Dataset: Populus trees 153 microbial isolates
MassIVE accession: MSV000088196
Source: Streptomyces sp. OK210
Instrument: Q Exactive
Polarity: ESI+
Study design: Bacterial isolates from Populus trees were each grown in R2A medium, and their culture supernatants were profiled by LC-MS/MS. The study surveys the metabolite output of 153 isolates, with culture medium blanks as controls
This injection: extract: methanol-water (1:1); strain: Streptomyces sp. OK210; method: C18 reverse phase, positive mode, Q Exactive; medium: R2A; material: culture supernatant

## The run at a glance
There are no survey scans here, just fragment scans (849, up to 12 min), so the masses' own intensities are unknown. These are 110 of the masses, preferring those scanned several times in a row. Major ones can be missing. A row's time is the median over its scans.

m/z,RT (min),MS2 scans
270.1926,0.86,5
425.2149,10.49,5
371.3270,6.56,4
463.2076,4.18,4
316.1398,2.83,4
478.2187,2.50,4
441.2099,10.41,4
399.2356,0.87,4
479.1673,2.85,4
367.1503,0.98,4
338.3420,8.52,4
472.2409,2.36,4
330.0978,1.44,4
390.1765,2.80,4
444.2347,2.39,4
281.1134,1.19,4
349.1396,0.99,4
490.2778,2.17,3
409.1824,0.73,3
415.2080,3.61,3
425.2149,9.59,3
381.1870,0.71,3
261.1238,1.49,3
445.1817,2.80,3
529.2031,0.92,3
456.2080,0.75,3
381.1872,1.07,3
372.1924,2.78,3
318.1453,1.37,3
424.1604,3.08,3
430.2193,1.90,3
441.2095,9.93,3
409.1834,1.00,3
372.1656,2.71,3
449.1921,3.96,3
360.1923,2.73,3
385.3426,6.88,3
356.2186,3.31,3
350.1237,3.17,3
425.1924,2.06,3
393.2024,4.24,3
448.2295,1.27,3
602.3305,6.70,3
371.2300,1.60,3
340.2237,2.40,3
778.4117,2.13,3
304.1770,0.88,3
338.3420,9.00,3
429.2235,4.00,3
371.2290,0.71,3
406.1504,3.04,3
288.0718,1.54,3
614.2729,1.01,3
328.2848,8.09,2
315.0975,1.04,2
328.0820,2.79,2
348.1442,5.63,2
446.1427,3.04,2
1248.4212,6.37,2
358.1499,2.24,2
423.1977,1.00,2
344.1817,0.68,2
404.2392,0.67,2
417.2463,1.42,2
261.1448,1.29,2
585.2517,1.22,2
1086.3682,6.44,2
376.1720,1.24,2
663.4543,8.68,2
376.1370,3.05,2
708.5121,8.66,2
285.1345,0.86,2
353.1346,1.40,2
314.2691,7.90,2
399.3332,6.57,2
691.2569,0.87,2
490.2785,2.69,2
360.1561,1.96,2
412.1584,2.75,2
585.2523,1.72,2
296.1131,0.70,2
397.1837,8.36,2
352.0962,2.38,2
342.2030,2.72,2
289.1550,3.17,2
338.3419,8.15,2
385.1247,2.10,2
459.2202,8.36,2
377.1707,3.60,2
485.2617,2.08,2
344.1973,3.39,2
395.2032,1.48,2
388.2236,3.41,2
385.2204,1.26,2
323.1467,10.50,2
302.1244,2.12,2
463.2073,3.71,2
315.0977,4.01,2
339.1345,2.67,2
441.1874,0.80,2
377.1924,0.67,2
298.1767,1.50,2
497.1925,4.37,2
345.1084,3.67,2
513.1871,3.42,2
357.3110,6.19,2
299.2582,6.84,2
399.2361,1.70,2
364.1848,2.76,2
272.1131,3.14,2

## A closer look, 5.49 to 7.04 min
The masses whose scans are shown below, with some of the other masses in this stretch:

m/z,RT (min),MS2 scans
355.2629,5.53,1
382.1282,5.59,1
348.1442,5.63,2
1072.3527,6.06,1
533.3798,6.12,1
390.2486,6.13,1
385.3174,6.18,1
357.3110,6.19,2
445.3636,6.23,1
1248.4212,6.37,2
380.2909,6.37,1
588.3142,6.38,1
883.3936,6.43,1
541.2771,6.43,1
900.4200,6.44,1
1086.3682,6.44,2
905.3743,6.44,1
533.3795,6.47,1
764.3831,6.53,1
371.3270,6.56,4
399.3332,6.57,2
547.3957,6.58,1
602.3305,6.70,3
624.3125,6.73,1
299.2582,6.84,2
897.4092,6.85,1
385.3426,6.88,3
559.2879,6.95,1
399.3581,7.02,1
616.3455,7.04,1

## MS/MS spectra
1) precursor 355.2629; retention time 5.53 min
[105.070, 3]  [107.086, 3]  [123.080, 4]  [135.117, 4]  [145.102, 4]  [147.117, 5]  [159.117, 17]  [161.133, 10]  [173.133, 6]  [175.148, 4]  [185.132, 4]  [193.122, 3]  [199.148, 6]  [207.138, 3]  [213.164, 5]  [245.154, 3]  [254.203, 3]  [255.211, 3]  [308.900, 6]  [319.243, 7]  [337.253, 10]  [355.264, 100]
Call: The ion is C24H35O2+.
Annotated peaks:
- 355.264 = precursor
- 337.253 = C24H33O+ (loss of H2O)
- 319.243 = C24H31+ (loss of 2 H2O)
- 255.211 = C19H27+
- 254.203 = C19H26+•
- 245.154 = C16H21O2+
- 213.164 = C16H21+
- 207.138 = C13H19O2+
- 199.148 = C15H19+
- 193.122 = C12H17O2+
- 185.132 = C14H17+
- 175.148 = C13H19+
- 173.133 = C13H17+
- 161.133 = C12H17+
- 159.117 = C12H15+
- 147.117 = C11H15+
- 145.102 = C11H13+
- 135.117 = C10H15+
- 123.080 = C8H11O+
- 107.086 = C8H11+
- 105.070 = C8H9+

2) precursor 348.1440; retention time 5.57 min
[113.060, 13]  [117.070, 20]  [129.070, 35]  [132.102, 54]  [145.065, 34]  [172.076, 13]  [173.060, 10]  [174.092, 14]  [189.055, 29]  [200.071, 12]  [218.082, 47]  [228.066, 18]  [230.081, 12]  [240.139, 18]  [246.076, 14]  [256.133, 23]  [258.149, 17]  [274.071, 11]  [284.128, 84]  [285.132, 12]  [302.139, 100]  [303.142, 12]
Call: Likely formula C18H21NO6 ([M+H]+, ion C18H22NO6+). Likely class: Carboxylic acids and derivatives.
Annotated peaks:
- 302.139 = C17H20NO4+ (loss of CH2O2)
- 284.128 = C17H18NO3+ (loss of CH2O2 + H2O)
- 274.071 = C14H12NO5+ (loss of C4H10O)
- 258.149 = C16H20NO2+ (loss of C2H2O4)
- 256.133 = C16H18NO2+ (loss of C2H4O4)
- 246.076 = C13H12NO4+
- 240.139 = C16H18NO+
- 230.081 = C13H12NO3+
- 228.066 = C13H10NO3+
- 218.082 = C12H12NO3+
- 200.071 = C12H10NO2+
- 189.055 = C11H9O3+
- 174.092 = C11H12NO+
- 173.060 = C11H9O2+
- 172.076 = C11H10NO+
- 145.065 = C10H9O+
- 132.102 = C6H14NO2+
- 129.070 = C10H9+
- 117.070 = C9H9+
- 113.060 = C6H9O2+

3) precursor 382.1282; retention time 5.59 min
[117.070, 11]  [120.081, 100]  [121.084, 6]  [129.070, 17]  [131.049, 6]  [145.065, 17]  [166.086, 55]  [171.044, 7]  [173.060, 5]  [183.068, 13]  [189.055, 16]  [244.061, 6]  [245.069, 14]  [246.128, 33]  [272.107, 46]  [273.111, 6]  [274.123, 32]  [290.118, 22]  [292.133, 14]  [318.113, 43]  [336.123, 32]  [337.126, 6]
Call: The ion is C21H20NO6+. Likely class: Carboxylic acids and derivatives.
Annotated peaks:
- 336.123 = C20H18NO4+ (loss of CH2O2)
- 318.113 = C20H16NO3+ (loss of CH2O2 + H2O)
- 292.133 = C19H18NO2+ (loss of C2H2O4)
- 290.118 = C19H16NO2+ (loss of C2H4O4)
- 274.123 = C19H16NO+
- 272.107 = C19H14NO+
- 246.128 = C18H16N+
- 245.069 = C13H11NO4+•
- 244.061 = C13H10NO4+
- 189.055 = C11H9O3+
- 183.068 = C12H9NO+•
- 173.060 = C11H9O2+
- 171.044 = C11H7O2+
- 166.086 = C9H12NO2+
- 145.065 = C10H9O+
- 131.049 = C9H7O+
- 129.070 = C10H9+
- 117.070 = C9H9+

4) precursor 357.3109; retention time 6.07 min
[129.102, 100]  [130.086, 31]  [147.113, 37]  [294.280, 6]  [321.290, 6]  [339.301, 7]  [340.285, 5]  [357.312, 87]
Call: [M+H]+ of C20H40N2O3; a weak lead is Lys-C14:0, CCCCCCCCCCCCCC(=O)NC(CCCCN)C(=O)O or something close to it.
Candidates for C20H40N2O3 [M+H]+, with the chance of each:
- 0.33 Lys-C14:0, CCCCCCCCCCCCCC(=O)NC(CCCCN)C(=O)O
- 0.03 N6-myristoyl lysine, CCCCCCCCCCCCCC(=O)NCCCCC(N)C(=O)O
- 0.64 something else
Annotated peaks:
- 357.312 = precursor
- 340.285 = C20H38NO3+ (loss of NH3)
- 339.301 = C20H39N2O2+ (loss of H2O)
- 321.290 = C20H37N2O+ (loss of 2 H2O)
- 294.280 = C19H36NO+ (loss of CH5NO2)
- 147.113 = C6H15N2O2+
- 130.086 = C6H12NO2+
- 129.102 = C6H13N2O+

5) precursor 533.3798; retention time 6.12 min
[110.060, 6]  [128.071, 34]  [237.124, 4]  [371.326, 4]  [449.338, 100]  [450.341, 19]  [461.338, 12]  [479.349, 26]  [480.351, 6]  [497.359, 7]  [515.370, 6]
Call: Likely formula C27H52N2O8 ([M+H]+, ion C27H53N2O8+).
Annotated peaks:
- 515.370 = C27H51N2O7+ (loss of H2O)
- 497.359 = C27H49N2O6+ (loss of 2 H2O)
- 479.349 = C27H47N2O5+ (loss of 3 H2O)
- 461.338 = C27H45N2O4+
- 449.338 = C26H45N2O4+
- 371.326 = C21H43N2O3+
- 237.124 = C12H17N2O3+
- 128.071 = C6H10NO2+
- 110.060 = C6H8NO+

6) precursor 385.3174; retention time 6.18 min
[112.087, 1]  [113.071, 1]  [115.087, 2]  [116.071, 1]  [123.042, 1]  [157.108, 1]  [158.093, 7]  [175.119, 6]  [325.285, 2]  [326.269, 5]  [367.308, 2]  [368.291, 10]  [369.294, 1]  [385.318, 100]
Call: Likely formula C20H40N4O3 ([M+H]+, ion C20H41N4O3+). Likely class: Carboxylic acids and derivatives.
Candidates for C20H40N4O3 [M+H]+, with the chance of each:
- 0.21 C14:0 N-Acyl Arginine, CCCCCCCCCCCCCC(=O)NC(CCCN=C(N)N)C(=O)O
- 0.79 something else
Annotated peaks:
- 385.318 = precursor
- 368.291 = C20H38N3O3+ (loss of NH3)
- 367.308 = C20H39N4O2+ (loss of H2O)
- 326.269 = C19H36NO3+ (loss of CH5N3)
- 325.285 = C19H37N2O2+ (loss of CH4N2O)
- 175.119 = C6H15N4O2+
- 158.093 = C6H12N3O2+
- 157.108 = C6H13N4O+
- 116.071 = C5H10NO2+
- 115.087 = C5H11N2O+
- 113.071 = C5H9N2O+
- 112.087 = C5H10N3+

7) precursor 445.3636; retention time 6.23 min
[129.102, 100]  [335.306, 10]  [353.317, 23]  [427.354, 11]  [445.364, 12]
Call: Ion C24H49N2O5+; neutral C24H48N2O5, RDBE 2; structure open.
Annotated peaks:
- 445.364 = precursor
- 427.354 = C24H47N2O4+ (loss of H2O)
- 353.317 = C21H41N2O2+ (loss of C3H8O3)
- 335.306 = C21H39N2O+
- 129.102 = C6H13N2O+

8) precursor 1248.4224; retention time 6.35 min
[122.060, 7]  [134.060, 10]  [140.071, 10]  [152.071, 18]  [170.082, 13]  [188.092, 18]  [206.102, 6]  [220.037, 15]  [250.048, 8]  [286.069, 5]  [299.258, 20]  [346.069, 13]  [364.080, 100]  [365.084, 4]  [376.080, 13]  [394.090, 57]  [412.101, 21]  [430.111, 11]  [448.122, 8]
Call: Small ions: 170.082 C8H12NO3+, 152.071 C8H10NO2+, 140.071 C7H10NO2+, 122.060 C7H8NO+. Formula: undetermined. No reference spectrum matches.

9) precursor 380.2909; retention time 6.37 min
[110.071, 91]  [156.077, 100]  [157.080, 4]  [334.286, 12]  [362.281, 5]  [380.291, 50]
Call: Likely formula C21H37N3O3 ([M+H]+, ion C21H38N3O3+). Likely class: Carboxylic acids and derivatives.
Candidates for C21H37N3O3 [M+H]+, with the chance of each:
- 0.09 3-(1H-imidazol-5-yl)-2-(pentadecanoylamino)propanoic acid, CCCCCCCCCCCCCCC(=O)NC(Cc1cnc[nH]1)C(=O)O (in silico)
- 0.05 His-C15:0, CCCCCCCCCCCCCCC(=O)NC(Cc1ncc[nH]1)C(=O)O
- 0.86 something else
Annotated peaks:
- 380.291 = precursor
- 362.281 = C21H36N3O2+ (loss of H2O)
- 334.286 = C20H36N3O+ (loss of CH2O2)
- 156.077 = C6H10N3O2+
- 110.071 = C5H8N3+

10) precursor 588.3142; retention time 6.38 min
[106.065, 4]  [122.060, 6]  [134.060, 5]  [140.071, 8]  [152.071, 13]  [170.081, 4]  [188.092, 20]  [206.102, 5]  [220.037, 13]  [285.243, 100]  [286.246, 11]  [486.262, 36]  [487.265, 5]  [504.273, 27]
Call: Likely formula C25H50NO12P ([M+H]+, ion C25H51NO12P+). Likely class: Glycerophospholipids.
Annotated peaks:
- 504.273 = C24H43NO8P+
- 486.262 = C24H41NO7P+
- 285.243 = C17H33O3+
- 220.037 = C7H11NO5P+
- 206.102 = C8H16NO5+
- 188.092 = C8H14NO4+
- 170.081 = C8H12NO3+
- 152.071 = C8H10NO2+
- 140.071 = C7H10NO2+
- 134.060 = C8H8NO+
- 122.060 = C7H8NO+
- 106.065 = C7H8N+

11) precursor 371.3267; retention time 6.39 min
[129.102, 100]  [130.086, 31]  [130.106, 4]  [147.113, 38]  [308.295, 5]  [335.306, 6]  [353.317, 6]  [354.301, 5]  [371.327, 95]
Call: The ion is C21H43N2O3+. Likely class: Carboxylic acids and derivatives.
Annotated peaks:
- 371.327 = precursor
- 354.301 = C21H40NO3+ (loss of NH3)
- 353.317 = C21H41N2O2+ (loss of H2O)
- 335.306 = C21H39N2O+ (loss of 2 H2O)
- 308.295 = C20H38NO+ (loss of CH5NO2)
- 147.113 = C6H15N2O2+
- 130.086 = C6H12NO2+
- 129.102 = C6H13N2O+

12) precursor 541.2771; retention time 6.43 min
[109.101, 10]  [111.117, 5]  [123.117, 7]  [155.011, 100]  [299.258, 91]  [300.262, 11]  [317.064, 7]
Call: Small ions: 123.117 C9H15+, 109.101 C8H13+. Candidate ion formulas, none certain: C29H42NaO8+ 0.24. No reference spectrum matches.

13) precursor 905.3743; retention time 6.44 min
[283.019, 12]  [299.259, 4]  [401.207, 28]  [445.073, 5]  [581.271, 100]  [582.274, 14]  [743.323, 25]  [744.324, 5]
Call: Losses from the precursor: C6H10O5 to 743.323, C12H20O10 to 581.271. Formula: undetermined. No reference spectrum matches.

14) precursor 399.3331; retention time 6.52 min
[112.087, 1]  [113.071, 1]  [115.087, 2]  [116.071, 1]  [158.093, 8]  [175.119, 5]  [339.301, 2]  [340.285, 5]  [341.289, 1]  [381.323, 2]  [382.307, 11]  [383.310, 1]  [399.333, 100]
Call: Likely formula C21H42N4O3 ([M+H]+, ion C21H43N4O3+). Likely class: Carboxylic acids and derivatives.
Annotated peaks:
- 399.333 = precursor
- 382.307 = C21H40N3O3+ (loss of NH3)
- 381.323 = C21H41N4O2+ (loss of H2O)
- 340.285 = C20H38NO3+ (loss of CH5N3)
- 339.301 = C20H39N2O2+ (loss of CH4N2O)
- 175.119 = C6H15N4O2+
- 158.093 = C6H12N3O2+
- 116.071 = C5H10NO2+
- 115.087 = C5H11N2O+
- 113.071 = C5H9N2O+
- 112.087 = C5H10N3+

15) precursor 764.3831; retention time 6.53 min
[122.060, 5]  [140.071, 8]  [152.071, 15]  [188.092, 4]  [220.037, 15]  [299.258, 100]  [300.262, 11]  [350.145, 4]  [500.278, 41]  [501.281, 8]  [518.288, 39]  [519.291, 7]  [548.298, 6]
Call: Small ions: 152.071 C8H10NO2+, 140.071 C7H10NO2+, 122.060 C7H8NO+. Formula: undetermined. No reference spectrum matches.

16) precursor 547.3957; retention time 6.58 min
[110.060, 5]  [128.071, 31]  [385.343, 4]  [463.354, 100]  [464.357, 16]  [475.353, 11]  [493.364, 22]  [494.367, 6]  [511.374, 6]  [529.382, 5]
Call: Tentative composition C28H55N2O8+.
Annotated peaks:
- 511.374 = C28H51N2O6+ (loss of 2 H2O)
- 493.364 = C28H49N2O5+ (loss of 3 H2O)
- 475.353 = C28H47N2O4+
- 463.354 = C27H47N2O4+
- 385.343 = C22H45N2O3+
- 128.071 = C6H10NO2+
- 110.060 = C6H8NO+

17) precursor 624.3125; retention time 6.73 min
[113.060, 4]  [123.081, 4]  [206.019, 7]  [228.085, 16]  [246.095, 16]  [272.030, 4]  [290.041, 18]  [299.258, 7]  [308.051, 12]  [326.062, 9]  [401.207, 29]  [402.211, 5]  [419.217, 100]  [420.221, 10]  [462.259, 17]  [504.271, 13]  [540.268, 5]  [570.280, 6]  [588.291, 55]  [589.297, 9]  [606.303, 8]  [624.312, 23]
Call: Losses from the precursor: 2 H2O to 588.291, C6H10O5 to 462.259. Candidate ion formulas, none certain: C26H52NNaO12P+ 0.24. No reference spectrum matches.

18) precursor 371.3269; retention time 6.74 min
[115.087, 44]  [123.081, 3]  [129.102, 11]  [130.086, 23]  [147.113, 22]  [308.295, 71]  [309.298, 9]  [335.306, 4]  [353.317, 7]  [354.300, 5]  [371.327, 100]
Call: The ion is C21H43N2O3+. Likely class: Carboxylic acids and derivatives.
Annotated peaks:
- 371.327 = precursor
- 354.300 = C21H40NO3+ (loss of NH3)
- 353.317 = C21H41N2O2+ (loss of H2O)
- 335.306 = C21H39N2O+ (loss of 2 H2O)
- 308.295 = C20H38NO+ (loss of CH5NO2)
- 147.113 = C6H15N2O2+
- 130.086 = C6H12NO2+
- 129.102 = C6H13N2O+
- 123.081 = C8H11O+
- 115.087 = C5H11N2O+

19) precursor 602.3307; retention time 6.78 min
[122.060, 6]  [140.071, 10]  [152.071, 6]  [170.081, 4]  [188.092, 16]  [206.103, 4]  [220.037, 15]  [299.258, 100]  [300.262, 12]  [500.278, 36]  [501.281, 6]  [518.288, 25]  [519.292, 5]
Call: Small ions: 152.071 C8H10NO2+, 140.071 C7H10NO2+, 122.060 C7H8NO+. Candidate ion formulas, none certain: C26H53NO12P+ 0.40; C31H49NNaO9+ 0.15. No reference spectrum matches.

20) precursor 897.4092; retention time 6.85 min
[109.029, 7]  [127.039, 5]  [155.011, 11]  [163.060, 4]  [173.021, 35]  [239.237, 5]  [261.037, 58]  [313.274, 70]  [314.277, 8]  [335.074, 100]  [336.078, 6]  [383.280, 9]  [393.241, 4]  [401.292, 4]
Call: Tentative composition C37H70O22P+.
Candidates for C37H69O22P [M+H]+, with the chance of each:
- 0.37 LPIM2(16:0/0:0), CCCCCCCCCCCCCCCC(=O)OCC(O)COP(=O)(O)OC1C(OC2OC(CO)C(O)C(O)C2O)C(O)C(O)C(O)C1OC1OC(CO)C(O)C(O)C1O
- 0.63 something else
Annotated peaks:
- 401.292 = C22H41O6+
- 393.241 = C19H38O6P+
- 383.280 = C22H39O5+
- 335.074 = C9H20O11P+
- 313.274 = C19H37O3+
- 261.037 = C6H14O9P+
- 239.237 = C16H31O+
- 173.021 = C3H10O6P+
- 163.060 = C6H11O5+
- 155.011 = C3H8O5P+
- 127.039 = C6H7O3+
- 109.029 = C6H5O2+

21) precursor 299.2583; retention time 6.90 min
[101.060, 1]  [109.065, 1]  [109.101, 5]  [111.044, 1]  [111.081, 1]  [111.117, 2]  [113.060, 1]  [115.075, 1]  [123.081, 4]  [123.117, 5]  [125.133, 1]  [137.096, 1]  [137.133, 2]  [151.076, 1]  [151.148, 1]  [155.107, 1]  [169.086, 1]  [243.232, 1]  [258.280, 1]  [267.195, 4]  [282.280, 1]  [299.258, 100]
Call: The ion is C18H35O3+.
Annotated peaks:
- 299.258 = precursor
- 243.232 = C15H31O2+ (loss of C3H4O)
- 155.107 = C9H15O2+
- 151.148 = C11H19+
- 137.133 = C10H17+
- 137.096 = C9H13O+
- 125.133 = C9H17+
- 123.117 = C9H15+
- 123.081 = C8H11O+
- 115.075 = C6H11O2+
- 113.060 = C6H9O2+
- 111.117 = C8H15+
- 111.081 = C7H11O+
- 111.044 = C6H7O2+
- 109.101 = C8H13+
- 109.065 = C7H9O+
- 101.060 = C5H9O2+

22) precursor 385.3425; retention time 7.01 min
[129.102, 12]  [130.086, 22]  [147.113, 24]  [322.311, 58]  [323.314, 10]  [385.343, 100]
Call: Likely formula C22H44N2O3 ([M+H]+, ion C22H45N2O3+). Likely class: Carboxylic acids and derivatives.
Candidates for C22H44N2O3 [M+H]+, with the chance of each:
- 0.09 2-amino-6-(hexadecanoylamino)hexanoic acid, CCCCCCCCCCCCCCCC(=O)NCCCCC(N)C(=O)O
- 0.04 Lys-C16:0, CCCCCCCCCCCCCCCC(=O)NC(CCCCN)C(=O)O
- 0.87 something else
Annotated peaks:
- 385.343 = precursor
- 322.311 = C21H40NO+ (loss of CH5NO2)
- 147.113 = C6H15N2O2+
- 130.086 = C6H12NO2+
- 129.102 = C6H13N2O+

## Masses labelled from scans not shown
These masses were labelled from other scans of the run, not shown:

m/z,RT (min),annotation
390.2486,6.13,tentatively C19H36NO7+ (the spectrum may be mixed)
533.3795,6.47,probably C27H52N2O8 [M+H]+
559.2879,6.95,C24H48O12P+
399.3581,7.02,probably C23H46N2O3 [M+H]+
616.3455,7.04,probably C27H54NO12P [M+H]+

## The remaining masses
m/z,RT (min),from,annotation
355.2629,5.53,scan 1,C24H35O2+
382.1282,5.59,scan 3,C21H20NO6+
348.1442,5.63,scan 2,probably C18H21NO6 [M+H]+
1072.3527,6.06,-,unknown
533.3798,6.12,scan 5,probably C27H52N2O8 [M+H]+
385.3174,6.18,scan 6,probably C20H40N4O3 [M+H]+
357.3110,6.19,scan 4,"tentatively Lys-C14:0 or an isomer, C20H40N2O3 [M+H]+"
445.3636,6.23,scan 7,C24H49N2O5+
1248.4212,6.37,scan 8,unknown
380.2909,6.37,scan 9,probably C21H37N3O3 [M+H]+
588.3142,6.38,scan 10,probably C25H50NO12P [M+H]+
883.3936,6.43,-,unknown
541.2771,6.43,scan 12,unknown
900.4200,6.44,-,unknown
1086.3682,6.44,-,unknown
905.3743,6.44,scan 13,unknown
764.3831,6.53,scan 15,unknown
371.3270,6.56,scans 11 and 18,C21H43N2O3+
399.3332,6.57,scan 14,probably C21H42N4O3 [M+H]+
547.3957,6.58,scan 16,tentatively C28H55N2O8+
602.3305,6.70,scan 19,unknown
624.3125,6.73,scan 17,unknown
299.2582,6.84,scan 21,C18H35O3+
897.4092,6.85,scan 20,tentatively C37H70O22P+
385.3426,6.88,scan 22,probably C22H44N2O3 [M+H]+